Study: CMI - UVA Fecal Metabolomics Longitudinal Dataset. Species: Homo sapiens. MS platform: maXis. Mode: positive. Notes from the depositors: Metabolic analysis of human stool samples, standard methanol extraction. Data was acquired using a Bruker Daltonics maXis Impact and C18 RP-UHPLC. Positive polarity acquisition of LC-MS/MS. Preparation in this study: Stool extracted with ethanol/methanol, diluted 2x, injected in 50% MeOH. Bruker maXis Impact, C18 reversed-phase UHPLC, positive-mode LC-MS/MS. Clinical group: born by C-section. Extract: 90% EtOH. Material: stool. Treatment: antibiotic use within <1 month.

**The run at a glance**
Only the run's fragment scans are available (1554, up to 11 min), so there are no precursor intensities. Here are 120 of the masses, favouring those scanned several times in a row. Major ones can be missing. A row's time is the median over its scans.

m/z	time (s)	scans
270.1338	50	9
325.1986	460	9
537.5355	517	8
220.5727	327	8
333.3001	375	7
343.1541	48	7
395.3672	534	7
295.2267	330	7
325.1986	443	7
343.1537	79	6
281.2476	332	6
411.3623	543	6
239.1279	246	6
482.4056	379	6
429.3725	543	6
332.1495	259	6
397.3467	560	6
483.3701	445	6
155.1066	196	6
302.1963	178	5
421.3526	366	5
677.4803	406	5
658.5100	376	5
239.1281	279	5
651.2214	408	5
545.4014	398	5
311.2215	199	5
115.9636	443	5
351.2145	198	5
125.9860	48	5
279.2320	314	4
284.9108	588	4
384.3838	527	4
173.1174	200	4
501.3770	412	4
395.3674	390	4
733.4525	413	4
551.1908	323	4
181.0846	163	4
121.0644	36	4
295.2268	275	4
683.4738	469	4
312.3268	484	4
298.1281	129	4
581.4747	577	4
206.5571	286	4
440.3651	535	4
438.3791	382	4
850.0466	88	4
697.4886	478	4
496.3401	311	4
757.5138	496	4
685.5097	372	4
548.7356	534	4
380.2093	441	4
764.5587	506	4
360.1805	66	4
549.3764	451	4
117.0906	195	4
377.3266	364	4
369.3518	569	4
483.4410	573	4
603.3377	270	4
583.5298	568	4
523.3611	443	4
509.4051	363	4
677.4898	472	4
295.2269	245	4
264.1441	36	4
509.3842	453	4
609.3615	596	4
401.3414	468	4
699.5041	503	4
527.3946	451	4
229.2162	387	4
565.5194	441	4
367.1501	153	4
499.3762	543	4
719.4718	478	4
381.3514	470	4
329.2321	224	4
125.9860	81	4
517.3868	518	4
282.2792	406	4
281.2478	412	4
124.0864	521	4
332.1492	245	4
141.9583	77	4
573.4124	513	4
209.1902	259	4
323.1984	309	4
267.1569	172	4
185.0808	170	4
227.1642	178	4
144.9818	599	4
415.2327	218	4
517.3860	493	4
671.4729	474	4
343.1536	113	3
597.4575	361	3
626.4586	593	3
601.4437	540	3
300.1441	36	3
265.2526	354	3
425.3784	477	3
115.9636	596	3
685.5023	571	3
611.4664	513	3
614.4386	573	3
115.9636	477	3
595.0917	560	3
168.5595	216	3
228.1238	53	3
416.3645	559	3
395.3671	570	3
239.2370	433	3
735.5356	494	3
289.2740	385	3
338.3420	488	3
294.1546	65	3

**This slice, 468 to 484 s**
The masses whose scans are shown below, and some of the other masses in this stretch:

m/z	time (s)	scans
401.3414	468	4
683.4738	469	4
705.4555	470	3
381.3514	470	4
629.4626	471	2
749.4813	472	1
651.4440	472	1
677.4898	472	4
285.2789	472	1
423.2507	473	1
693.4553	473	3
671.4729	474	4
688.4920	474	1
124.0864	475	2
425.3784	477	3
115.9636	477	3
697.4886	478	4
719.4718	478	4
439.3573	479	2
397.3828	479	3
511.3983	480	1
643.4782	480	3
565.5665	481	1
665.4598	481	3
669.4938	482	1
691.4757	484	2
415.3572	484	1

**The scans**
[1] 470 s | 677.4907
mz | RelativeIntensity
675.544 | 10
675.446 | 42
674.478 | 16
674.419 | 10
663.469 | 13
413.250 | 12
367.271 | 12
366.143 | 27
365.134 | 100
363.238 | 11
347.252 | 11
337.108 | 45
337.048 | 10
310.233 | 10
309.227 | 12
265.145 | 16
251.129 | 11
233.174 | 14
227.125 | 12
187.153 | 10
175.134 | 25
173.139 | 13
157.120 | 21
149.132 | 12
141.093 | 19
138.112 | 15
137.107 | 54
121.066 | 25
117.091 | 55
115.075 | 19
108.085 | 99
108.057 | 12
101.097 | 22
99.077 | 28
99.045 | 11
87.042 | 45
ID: Fragments with one fitting formula: 173.139 C7H17N4O+, 149.132 C11H17+, 137.107 C8H13N2+, 115.075 C6H11O2+.

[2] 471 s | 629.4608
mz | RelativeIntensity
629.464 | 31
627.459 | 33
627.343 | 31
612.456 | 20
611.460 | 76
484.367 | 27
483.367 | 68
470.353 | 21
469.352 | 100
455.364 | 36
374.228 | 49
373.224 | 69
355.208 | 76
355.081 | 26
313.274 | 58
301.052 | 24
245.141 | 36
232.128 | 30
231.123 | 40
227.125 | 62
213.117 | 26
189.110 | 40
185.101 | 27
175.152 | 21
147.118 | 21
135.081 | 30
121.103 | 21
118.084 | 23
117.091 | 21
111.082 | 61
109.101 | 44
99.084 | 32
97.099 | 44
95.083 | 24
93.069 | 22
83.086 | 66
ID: Best ion formula, uncertain: C35H65O9+. This spectrum alone may not be enough to confirm it.

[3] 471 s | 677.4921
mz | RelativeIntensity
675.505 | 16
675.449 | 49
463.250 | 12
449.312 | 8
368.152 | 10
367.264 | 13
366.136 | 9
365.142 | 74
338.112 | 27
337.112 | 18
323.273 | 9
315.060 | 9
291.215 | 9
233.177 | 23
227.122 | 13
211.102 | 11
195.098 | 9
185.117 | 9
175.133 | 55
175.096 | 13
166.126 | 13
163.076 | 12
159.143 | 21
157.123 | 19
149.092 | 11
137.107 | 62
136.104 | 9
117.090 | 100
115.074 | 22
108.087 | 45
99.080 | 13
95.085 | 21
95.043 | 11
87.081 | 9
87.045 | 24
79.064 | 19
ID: Fragments with one fitting formula: 149.092 C5H13N2O3+, 137.107 C8H13N2+, 99.080 C6H11O+, 95.085 C7H11+.

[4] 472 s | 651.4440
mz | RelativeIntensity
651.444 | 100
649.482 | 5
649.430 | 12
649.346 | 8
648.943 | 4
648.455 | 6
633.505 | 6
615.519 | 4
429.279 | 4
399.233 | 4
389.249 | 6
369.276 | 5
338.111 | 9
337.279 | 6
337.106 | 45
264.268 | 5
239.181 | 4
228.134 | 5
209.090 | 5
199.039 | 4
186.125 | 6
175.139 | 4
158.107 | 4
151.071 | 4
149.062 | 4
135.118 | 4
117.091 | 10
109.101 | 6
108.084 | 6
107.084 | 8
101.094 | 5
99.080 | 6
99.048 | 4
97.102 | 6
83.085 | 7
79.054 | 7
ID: Best ion formula, uncertain: C35H64NaO9+.

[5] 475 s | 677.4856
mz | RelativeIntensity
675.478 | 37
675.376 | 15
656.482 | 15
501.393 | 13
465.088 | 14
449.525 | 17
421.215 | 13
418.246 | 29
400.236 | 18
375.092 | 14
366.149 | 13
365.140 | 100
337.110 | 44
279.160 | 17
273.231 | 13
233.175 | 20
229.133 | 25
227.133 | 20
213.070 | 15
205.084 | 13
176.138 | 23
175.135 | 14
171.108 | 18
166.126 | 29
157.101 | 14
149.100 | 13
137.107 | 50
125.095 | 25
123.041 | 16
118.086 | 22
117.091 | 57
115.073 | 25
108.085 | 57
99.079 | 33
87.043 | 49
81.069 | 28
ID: Fragments with one fitting formula: 157.101 C12H13+, 137.107 C8H13N2+, 118.086 C5H12NO2+.

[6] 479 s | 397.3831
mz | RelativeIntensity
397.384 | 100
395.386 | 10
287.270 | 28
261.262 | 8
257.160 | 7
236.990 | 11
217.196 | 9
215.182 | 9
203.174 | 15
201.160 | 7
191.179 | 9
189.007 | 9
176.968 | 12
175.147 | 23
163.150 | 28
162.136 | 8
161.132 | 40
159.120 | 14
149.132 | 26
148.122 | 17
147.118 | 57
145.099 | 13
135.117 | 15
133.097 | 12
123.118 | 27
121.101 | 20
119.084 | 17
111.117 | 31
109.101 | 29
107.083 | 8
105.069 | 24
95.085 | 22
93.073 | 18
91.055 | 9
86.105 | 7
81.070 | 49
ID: Best ion formula, uncertain: C29H49+.

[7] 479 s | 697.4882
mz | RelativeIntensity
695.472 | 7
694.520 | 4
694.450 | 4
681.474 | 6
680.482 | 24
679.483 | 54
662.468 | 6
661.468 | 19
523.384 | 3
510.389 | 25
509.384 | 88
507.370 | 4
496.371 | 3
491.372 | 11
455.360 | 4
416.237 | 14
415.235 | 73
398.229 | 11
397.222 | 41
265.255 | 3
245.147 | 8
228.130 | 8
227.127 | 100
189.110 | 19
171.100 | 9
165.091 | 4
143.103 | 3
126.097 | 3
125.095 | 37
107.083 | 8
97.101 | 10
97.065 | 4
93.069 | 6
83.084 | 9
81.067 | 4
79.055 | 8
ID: Fragments with one fitting formula: 125.095 C8H13O+, 97.101 C7H13+.

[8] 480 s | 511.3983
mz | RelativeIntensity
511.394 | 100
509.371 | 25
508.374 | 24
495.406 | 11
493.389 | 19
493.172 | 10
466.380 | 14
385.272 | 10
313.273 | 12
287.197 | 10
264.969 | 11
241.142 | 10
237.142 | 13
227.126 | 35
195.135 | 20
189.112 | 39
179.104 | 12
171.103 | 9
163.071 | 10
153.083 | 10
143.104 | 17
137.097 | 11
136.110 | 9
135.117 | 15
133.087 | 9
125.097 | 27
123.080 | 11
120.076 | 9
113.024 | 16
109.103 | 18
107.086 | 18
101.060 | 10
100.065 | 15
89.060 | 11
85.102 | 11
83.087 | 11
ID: Fragments with one fitting formula: 123.080 C8H11O+, 113.024 C5H5O3+, 101.060 C5H9O2+.

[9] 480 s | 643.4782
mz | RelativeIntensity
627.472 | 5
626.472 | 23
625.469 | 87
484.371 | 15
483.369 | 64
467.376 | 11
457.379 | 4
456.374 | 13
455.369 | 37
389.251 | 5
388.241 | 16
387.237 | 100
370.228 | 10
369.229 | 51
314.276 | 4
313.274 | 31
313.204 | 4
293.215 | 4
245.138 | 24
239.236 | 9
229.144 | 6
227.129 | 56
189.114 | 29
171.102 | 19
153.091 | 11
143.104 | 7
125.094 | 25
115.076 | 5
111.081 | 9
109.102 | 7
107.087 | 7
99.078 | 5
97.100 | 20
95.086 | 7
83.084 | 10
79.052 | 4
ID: Best ion formula, uncertain: C36H67O9+. A better scan would help confirm this.

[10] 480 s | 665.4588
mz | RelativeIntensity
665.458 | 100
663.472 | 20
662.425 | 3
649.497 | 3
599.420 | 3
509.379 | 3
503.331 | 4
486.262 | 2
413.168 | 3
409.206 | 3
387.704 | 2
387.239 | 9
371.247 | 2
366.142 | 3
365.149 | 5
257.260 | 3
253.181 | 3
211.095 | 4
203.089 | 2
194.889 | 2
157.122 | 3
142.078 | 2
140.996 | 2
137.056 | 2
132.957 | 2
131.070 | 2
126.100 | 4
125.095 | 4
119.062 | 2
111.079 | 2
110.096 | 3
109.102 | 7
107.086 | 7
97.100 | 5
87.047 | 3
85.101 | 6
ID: Ion formula C36H66NaO9+; adduct and structure open. Another ion of the same compound would help confirm this.

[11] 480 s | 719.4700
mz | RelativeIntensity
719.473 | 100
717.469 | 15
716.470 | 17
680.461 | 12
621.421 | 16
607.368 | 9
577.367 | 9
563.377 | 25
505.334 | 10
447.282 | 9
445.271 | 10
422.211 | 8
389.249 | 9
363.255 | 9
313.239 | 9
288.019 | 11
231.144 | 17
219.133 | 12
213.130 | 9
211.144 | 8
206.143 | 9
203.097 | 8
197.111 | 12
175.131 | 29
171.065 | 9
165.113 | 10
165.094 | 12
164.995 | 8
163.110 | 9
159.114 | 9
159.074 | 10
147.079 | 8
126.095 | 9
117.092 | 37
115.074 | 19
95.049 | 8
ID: Fragments with one fitting formula: 171.065 C8H11O4+, 165.113 C8H13N4+, 95.049 C6H7O+.

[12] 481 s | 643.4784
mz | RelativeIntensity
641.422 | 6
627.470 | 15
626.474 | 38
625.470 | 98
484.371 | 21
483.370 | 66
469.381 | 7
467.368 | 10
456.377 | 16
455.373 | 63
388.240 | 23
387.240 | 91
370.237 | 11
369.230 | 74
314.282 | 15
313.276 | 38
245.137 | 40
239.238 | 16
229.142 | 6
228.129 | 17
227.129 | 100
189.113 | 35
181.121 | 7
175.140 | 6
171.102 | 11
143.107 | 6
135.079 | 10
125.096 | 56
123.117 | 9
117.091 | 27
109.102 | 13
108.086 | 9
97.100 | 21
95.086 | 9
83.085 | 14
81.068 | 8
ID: Best ion formula, uncertain: C36H67O9+. A better scan would help confirm this.

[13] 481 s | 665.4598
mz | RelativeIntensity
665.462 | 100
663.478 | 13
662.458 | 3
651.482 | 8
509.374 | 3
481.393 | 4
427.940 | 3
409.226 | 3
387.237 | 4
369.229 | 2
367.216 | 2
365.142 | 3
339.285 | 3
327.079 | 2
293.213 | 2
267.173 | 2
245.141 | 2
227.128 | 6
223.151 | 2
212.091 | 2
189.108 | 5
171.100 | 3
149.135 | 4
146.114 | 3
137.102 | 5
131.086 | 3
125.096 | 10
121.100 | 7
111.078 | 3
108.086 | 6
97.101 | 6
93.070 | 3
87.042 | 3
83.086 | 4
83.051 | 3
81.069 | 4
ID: Ion formula C36H66NaO9+; adduct and structure open. Another ion of the same compound would help confirm this.

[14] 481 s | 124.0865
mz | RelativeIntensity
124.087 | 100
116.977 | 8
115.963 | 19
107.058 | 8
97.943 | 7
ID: Ion formula C6H10N3+; adduct and structure open. A better scan would help confirm this.

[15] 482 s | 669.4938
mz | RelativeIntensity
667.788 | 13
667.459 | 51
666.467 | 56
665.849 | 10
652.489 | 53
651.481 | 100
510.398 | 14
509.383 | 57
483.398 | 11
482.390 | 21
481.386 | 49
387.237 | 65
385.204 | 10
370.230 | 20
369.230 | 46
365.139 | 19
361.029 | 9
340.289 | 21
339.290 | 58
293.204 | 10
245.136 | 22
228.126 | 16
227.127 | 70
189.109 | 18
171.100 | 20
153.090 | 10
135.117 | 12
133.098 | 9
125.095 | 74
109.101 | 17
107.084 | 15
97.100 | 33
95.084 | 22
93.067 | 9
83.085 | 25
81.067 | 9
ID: Mass differences fit H2O to 651.481. Fragments with one fitting formula: 135.117 C10H15+, 125.095 C8H13O+, 109.101 C8H13+, 83.085 C6H11+. Tentative formulas, best first: C35H71N2NaO6P+, score 0.47.

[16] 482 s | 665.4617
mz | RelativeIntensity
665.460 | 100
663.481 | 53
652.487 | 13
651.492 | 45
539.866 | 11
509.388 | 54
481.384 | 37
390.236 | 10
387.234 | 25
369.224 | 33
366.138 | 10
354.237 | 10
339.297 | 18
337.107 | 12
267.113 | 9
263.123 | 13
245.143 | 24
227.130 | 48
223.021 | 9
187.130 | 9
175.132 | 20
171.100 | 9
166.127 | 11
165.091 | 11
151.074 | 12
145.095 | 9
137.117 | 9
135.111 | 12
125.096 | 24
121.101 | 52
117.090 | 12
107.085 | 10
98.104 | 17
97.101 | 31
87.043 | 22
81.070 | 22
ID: Best ion formula, uncertain: C36H66NaO9+. Another ion of the same compound would help confirm this.

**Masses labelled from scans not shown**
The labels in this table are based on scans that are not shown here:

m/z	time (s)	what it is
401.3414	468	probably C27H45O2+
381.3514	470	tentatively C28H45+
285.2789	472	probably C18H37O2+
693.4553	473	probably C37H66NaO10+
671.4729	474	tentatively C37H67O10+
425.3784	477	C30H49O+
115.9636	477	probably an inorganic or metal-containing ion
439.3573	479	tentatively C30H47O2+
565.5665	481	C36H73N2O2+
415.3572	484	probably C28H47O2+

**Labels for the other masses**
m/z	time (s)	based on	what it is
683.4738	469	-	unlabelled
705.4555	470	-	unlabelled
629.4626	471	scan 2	tentatively C35H65O9+
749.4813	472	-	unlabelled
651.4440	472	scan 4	tentatively C35H64NaO9+
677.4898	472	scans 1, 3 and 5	unlabelled
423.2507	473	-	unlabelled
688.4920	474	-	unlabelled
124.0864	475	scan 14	probably C6H10N3+
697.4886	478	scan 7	unlabelled
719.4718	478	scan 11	unlabelled
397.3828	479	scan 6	tentatively C29H49+
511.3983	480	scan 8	unlabelled
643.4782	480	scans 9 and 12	tentatively C36H67O9+
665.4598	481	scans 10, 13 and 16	probably C36H66NaO9+
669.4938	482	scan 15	unlabelled
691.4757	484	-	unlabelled